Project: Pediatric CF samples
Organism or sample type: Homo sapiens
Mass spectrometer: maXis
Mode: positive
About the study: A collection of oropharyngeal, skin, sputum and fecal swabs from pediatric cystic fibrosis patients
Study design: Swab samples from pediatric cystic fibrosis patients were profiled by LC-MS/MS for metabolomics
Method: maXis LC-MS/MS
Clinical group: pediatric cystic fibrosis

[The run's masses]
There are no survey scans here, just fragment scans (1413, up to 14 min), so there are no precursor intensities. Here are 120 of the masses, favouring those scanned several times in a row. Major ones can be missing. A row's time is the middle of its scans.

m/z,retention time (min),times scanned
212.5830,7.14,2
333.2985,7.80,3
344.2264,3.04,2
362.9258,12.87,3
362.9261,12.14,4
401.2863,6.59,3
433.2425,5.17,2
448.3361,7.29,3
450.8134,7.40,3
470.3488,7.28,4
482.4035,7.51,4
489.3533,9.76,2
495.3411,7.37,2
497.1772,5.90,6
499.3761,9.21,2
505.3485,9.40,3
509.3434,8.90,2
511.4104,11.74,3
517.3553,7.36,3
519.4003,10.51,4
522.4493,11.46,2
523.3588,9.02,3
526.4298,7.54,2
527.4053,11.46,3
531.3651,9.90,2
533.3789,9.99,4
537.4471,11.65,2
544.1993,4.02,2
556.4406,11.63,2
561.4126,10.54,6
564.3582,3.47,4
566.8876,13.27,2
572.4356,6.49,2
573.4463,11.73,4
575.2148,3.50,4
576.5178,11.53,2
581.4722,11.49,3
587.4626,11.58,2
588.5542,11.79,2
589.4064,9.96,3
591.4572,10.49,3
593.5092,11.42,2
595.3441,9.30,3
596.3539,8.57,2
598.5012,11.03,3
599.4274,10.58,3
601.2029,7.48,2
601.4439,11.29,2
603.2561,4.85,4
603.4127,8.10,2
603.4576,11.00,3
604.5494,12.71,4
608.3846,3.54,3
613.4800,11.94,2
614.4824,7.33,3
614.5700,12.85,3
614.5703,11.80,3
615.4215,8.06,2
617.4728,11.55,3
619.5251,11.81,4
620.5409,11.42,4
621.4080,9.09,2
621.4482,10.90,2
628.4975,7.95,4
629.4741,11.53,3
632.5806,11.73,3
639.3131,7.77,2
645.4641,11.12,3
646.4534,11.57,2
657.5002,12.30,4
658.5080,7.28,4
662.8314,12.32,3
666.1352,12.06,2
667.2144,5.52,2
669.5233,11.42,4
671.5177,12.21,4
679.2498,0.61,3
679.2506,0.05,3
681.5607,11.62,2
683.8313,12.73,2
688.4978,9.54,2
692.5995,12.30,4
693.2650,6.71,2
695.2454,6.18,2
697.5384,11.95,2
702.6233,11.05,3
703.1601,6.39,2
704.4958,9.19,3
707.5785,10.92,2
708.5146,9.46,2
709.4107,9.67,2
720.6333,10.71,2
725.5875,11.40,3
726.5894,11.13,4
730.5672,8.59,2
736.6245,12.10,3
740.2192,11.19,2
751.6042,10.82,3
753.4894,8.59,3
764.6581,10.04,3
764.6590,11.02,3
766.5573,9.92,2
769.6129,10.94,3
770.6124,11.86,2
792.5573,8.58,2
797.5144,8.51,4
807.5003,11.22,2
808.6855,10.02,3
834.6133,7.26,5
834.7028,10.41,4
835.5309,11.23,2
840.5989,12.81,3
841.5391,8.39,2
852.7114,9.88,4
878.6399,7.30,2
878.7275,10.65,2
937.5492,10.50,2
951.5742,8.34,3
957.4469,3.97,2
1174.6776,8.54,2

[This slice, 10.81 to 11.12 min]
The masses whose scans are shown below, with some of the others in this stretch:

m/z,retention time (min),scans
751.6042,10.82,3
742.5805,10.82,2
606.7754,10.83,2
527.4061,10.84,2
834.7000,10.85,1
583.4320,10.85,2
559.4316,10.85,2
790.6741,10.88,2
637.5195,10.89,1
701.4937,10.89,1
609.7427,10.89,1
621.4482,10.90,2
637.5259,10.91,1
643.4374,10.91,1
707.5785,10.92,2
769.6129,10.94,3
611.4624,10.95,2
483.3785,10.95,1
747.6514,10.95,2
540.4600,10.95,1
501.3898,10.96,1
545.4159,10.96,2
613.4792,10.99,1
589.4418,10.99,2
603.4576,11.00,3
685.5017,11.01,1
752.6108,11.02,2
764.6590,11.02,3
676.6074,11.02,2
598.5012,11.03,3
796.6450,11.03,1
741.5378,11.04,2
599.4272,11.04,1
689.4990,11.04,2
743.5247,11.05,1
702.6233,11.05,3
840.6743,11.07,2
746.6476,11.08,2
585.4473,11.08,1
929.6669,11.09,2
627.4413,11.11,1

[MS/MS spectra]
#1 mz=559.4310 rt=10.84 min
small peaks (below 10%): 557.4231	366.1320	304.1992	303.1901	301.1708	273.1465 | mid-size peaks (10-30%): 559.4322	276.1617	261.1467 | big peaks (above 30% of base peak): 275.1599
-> Ion formula probably C33H60NaO5+. A better scan would help confirm this.
Peak formulas, by exact mass: 275.1599: C15H24NaO3+ | 559.4322: C33H60NaO5+ (precursor)

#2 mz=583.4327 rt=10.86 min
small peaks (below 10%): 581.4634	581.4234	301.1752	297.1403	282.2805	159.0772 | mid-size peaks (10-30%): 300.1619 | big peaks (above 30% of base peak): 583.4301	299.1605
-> Ion formula probably C37H59O5+. A better scan would help confirm this. Much of the strong signal is not assigned to this ion.

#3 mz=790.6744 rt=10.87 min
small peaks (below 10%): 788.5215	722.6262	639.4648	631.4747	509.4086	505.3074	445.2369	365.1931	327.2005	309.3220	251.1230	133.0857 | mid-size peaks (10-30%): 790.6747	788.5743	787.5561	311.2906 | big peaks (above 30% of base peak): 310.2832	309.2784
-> Ion C45H92NO9+, likely [M+NH4]+ of C45H88O9; structure open. A better scan would help confirm this.
Peak formulas, by exact mass: 309.2784: C20H37O2+ | 722.6262: C44H84NO6+ | 790.6747: C45H92NO9+ (precursor)
Possible structures for C45H88O9 [M+NH4]+ (probability): CCCCCCCCC=CCCCCCCCC(=O)OCCOCCOCCOCCOCCOCCOCCOCCCCCCCCCCCCC (in silico) (15%) | other (85%)

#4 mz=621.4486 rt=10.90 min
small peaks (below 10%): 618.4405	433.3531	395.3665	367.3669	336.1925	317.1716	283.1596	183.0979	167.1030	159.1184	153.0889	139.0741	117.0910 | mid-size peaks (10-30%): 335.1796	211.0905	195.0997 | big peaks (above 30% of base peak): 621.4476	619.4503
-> Ion formula probably C38H62NaO5+. This ion alone may not settle the call.

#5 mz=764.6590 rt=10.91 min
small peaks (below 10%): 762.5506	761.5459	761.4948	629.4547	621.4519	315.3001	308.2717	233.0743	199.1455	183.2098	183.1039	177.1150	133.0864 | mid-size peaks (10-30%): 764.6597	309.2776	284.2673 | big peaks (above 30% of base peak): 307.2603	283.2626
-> Ion formula probably C43H90NO9+.
Peak formulas, by exact mass: 183.2098: C13H27+ | 283.2626: C18H35O2+ | 309.2776: C20H37O2+ | 764.6597: C43H90NO9+ (precursor)
Possible structures for C43H86O9 [M+NH4]+ (probability): CCCCCCCCCCCCCCCC(=O)OCCOCCOCCOCCOCCOCCOCCOCCCCCCCCCCCCC (48%) | other (52%)

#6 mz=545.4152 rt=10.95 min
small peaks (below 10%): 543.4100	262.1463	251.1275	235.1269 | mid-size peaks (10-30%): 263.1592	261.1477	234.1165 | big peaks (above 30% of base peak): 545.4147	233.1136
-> Ion C32H58NaO5+, likely [M+Na]+ of C32H58O5; structure open. A better scan would help confirm this.
Peak formulas, by exact mass: 233.1136: C12H18NaO3+ | 251.1275: C14H19O4+ | 261.1477: C16H21O3+

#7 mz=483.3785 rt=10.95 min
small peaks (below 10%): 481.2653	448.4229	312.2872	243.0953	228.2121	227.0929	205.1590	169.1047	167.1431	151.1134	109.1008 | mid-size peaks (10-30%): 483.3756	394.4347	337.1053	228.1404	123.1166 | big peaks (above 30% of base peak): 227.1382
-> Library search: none. Candidate ion formulas, none certain: C27H51N2O5+ 0.18. Fragments with one fitting formula: 167.1431 C11H19O+, 123.1166 C9H15+, 109.1008 C8H13+.

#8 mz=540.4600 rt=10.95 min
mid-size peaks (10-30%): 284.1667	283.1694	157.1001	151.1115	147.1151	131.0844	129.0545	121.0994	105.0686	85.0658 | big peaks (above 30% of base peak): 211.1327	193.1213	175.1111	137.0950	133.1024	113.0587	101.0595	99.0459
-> Elutes with scan 6, and together they fit one molecule, C32H58O5, as [M+Na]+ there and [M+NH4]+ here. Without that clue: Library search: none. Candidate ion formulas, none certain: C32H62NO5+ 0.74. Assuming C32H62NO5+: peaks explained: 211.1327 C12H19O3+, 193.1213 C12H17O2+, 175.1111 C12H15O+, 157.1001 C12H13+, 151.1115 C10H15O+, 137.0950 C9H13O+, 131.0844 C10H11+, 129.0545 C6H9O3+, 113.0587 C6H9O2+, 105.0686 C8H9+, 101.0595 C5H9O2+.

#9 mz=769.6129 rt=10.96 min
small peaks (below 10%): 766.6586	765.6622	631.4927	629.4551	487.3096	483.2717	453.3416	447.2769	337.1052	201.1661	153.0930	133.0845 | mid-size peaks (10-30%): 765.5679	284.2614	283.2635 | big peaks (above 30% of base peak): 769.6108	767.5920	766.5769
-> Ion formula probably C43H86NaO9+. This ion alone may not settle the call.

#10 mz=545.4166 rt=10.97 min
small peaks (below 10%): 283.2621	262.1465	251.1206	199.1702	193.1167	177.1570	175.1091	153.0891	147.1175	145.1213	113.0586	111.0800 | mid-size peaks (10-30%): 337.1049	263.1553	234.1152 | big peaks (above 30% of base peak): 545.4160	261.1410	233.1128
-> Ion formula probably C32H58NaO5+. A better scan would help confirm this.

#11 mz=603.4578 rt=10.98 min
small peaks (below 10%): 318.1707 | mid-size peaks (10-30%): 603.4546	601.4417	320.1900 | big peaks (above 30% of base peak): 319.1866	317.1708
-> Ion formula probably C35H64NaO6+.
Peak formulas, by exact mass: 317.1708: C17H26NaO4+ | 319.1866: C17H28NaO4+ | 603.4546: C35H64NaO6+ (precursor)
Possible structures for C35H64O6 [M+Na]+ (probability): Giganin, CCCCCCCCCCCCCCC(O)C(O)CCC=CCCC(O)CCCCCC(O)CC1=CC(C)OC1=O (10%) | Murisolin, CCCCCCCCCCCCC(O)C1CCC(C(O)CCCCCCCCCCC(O)CC2=CC(C)OC2=O)O1 (5%) | CCCCCCCCCCCCCCC(O)C1CC(O)C(CCCCCCCCCC(O)CC2=CC(C)OC2=O)O1 (4%) | Corossoline, CCCCCCCCCCCCC(O)C1CCC(C(O)CCCCC(O)CCCCCCCC2=CC(C)OC2=O)O1 (4%) | Longifolicin, CCCCCCCCCCCCCCC(O)C1CCC(C(O)CCC(O)CCCCCCCC2=CC(C)OC2=O)O1 (3%) | other (74%)

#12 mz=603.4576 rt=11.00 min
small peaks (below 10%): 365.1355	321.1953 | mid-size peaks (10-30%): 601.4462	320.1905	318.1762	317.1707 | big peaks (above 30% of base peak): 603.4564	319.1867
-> Ion formula probably C35H64NaO6+.
Peak formulas, by exact mass: 317.1707: C17H26NaO4+ | 319.1867: C17H28NaO4+ | 603.4564: C35H64NaO6+ (precursor)
Possible structures for C35H64O6 [M+Na]+ (probability): Giganin, CCCCCCCCCCCCCCC(O)C(O)CCC=CCCC(O)CCCCCC(O)CC1=CC(C)OC1=O (10%) | Murisolin, CCCCCCCCCCCCC(O)C1CCC(C(O)CCCCCCCCCCC(O)CC2=CC(C)OC2=O)O1 (5%) | CCCCCCCCCCCCCCC(O)C1CC(O)C(CCCCCCCCCC(O)CC2=CC(C)OC2=O)O1 (4%) | Corossoline, CCCCCCCCCCCCC(O)C1CCC(C(O)CCCCC(O)CCCCCCCC2=CC(C)OC2=O)O1 (4%) | Longifolicin, CCCCCCCCCCCCCCC(O)C1CCC(C(O)CCC(O)CCCCCCCC2=CC(C)OC2=O)O1 (3%) | other (74%)

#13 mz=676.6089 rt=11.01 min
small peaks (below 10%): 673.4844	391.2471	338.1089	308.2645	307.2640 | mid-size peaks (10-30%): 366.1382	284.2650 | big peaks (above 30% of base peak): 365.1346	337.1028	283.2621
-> [M+NH4]+ of C39H78O7; probably CCCCCCCCCCCCCCCC(=O)OCCOCCOCCOCCOCCOCCCCCCCCCCCCC or a near isomer.

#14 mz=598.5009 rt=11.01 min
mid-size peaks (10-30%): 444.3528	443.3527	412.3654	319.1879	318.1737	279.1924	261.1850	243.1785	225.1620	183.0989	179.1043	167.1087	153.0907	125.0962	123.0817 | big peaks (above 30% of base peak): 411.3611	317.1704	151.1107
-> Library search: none. Formula: undetermined. Fragments with one fitting formula: 125.0962 C8H13O+.

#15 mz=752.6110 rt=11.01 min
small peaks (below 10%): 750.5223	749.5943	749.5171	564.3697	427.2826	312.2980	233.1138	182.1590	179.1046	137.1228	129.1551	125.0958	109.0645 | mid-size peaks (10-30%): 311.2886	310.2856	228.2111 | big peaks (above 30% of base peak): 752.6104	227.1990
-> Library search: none. Formula: undetermined. Fragments with one fitting formula: 125.0958 C8H13O+, 109.0645 C7H9O+.

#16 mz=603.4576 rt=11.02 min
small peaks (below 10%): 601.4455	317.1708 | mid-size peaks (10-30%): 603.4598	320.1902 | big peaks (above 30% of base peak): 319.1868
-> Ion formula probably C35H64NaO6+.
Peak formulas, by exact mass: 317.1708: C17H26NaO4+ | 319.1868: C17H28NaO4+ | 603.4598: C35H64NaO6+ (precursor)
Possible structures for C35H64O6 [M+Na]+ (probability): Longifolicin, CCCCCCCCCCCCCCC(O)C1CCC(C(O)CCC(O)CCCCCCCC2=CC(C)OC2=O)O1 (4%) | Murisolin, CCCCCCCCCCCCC(O)C1CCC(C(O)CCCCCCCCCCC(O)CC2=CC(C)OC2=O)O1 (4%) | Corossoline, CCCCCCCCCCCCC(O)C1CCC(C(O)CCCCC(O)CCCCCCCC2=CC(C)OC2=O)O1 (3%) | other (89%)

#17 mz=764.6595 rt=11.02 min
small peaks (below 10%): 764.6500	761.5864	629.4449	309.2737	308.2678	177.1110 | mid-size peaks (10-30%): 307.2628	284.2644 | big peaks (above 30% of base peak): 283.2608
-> Ion formula probably C43H90NO9+. A better scan would help confirm this.

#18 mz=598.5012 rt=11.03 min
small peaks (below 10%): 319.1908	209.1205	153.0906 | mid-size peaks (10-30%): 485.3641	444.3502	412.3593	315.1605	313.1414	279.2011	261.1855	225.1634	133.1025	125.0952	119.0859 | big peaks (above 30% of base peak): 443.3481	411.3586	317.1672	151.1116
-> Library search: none. Formula: undetermined. Fragments with one fitting formula: 151.1116 C10H15O+, 119.0859 C9H11+.

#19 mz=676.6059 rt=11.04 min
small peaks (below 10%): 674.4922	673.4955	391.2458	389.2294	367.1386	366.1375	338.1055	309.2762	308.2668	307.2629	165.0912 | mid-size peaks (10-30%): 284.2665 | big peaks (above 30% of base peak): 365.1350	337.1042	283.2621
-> [M+NH4]+ of C39H78O7; probably CCCCCCCCCCCCCCCC(=O)OCCOCCOCCOCCOCCOCCCCCCCCCCCCC or a near isomer.

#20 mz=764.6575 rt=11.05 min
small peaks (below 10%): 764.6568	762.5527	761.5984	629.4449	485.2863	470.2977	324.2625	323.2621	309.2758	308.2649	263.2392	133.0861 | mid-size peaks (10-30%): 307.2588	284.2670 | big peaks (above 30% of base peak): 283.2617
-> Ion formula probably C43H90NO9+. A better scan would help confirm this.
Peak formulas, by exact mass: 283.2617: C18H35O2+ | 764.6568: C43H90NO9+ (precursor)
Possible structures for C43H86O9 [M+NH4]+ (probability): CCCCCCCCCCCCCCCC(=O)OCCOCCOCCOCCOCCOCCOCCOCCCCCCCCCCCCC (34%) | other (66%)

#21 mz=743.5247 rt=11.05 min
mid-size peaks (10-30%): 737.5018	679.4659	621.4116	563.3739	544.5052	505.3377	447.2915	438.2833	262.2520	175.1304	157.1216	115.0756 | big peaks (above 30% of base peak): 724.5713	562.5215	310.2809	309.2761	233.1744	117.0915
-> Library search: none. Formula: undetermined. Fragments with one fitting formula: 117.0915 C6H13O2+, 115.0756 C6H11O2+.

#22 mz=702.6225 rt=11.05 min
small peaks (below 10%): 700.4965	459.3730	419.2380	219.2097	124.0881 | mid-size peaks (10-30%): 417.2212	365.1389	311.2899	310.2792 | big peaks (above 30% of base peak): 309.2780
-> Ion formula probably C41H84NO7+.
Peak formulas, by exact mass: 309.2780: C20H37O2+

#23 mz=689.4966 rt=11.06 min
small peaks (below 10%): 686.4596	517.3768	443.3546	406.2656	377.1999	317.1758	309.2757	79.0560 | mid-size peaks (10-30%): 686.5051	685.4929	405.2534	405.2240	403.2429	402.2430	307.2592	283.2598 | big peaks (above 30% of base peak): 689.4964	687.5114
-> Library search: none. Formula: undetermined.

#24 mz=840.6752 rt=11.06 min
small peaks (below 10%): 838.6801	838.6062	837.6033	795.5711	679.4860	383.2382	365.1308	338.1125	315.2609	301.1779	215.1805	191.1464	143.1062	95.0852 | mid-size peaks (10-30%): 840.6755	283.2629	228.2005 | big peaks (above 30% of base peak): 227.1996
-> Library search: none. Formula: undetermined. Fragments with one fitting formula: 143.1062 C8H15O2+, 95.0852 C7H11+.

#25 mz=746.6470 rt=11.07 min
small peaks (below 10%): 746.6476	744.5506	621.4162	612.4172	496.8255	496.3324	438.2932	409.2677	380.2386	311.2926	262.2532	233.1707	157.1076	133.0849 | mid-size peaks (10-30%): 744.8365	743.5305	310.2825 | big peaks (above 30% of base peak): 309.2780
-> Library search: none. Candidate ion formulas, none certain: C43H88NO8+ 0.38.

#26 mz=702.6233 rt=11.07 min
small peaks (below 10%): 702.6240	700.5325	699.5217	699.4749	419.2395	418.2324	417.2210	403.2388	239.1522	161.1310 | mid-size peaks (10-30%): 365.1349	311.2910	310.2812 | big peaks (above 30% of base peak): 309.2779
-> Ion formula probably C41H84NO7+.
Peak formulas, by exact mass: 309.2779: C20H37O2+ | 702.6240: C41H84NO7+ (precursor)

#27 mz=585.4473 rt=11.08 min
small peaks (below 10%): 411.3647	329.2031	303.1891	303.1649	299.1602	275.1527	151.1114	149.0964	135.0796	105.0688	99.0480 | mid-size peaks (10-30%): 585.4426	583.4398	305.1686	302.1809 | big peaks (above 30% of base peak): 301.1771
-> Ion formula probably C37H61O5+. A better scan would help confirm this.

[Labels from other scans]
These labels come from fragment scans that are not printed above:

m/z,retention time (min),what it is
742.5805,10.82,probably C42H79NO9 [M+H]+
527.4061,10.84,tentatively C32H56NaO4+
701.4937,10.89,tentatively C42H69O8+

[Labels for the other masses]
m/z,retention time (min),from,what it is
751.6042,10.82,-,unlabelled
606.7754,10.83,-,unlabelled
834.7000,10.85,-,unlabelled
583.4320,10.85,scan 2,tentatively C37H59O5+ (the spectrum may be mixed)
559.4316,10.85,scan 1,tentatively C33H60NaO5+
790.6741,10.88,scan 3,probably C45H88O9 [M+NH4]+
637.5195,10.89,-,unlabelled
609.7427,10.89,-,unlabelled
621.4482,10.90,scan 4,tentatively C38H62NaO5+
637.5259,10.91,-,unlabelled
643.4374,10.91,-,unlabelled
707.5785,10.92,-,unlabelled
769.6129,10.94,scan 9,tentatively C43H86NaO9+
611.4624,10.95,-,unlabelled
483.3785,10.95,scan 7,unlabelled
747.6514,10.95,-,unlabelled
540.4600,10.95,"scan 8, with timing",probably [M+NH4]+ of the molecule that gives 545.4159 (C32H58O5)
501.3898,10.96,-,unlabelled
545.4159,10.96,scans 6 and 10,probably C32H58O5 [M+Na]+
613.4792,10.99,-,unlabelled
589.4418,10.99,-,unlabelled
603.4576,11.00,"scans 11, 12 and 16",tentatively C35H64NaO6+
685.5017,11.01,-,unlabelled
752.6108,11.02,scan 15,unlabelled
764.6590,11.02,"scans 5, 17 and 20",tentatively C43H90NO9+
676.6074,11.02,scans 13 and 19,"likely CCCCCCCCCCCCCCCC(=O)OCCOCCOCCOCCOCCOCCCCCCCCCCCCC or an isomer, C39H78O7 [M+NH4]+, usually a lab contaminant"
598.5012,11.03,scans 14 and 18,unlabelled
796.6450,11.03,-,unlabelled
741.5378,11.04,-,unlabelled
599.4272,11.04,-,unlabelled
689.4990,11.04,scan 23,unlabelled
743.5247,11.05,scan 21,unlabelled
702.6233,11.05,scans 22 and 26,tentatively C41H84NO7+
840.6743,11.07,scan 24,unlabelled
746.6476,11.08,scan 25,unlabelled
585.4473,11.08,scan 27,tentatively C37H61O5+
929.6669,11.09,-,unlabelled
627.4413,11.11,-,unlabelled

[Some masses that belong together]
- At 10.96 min, 2 masses probably come from one molecule, C32H58O5: 545.4159 [M+Na]+ and 540.4600 [M+NH4]+.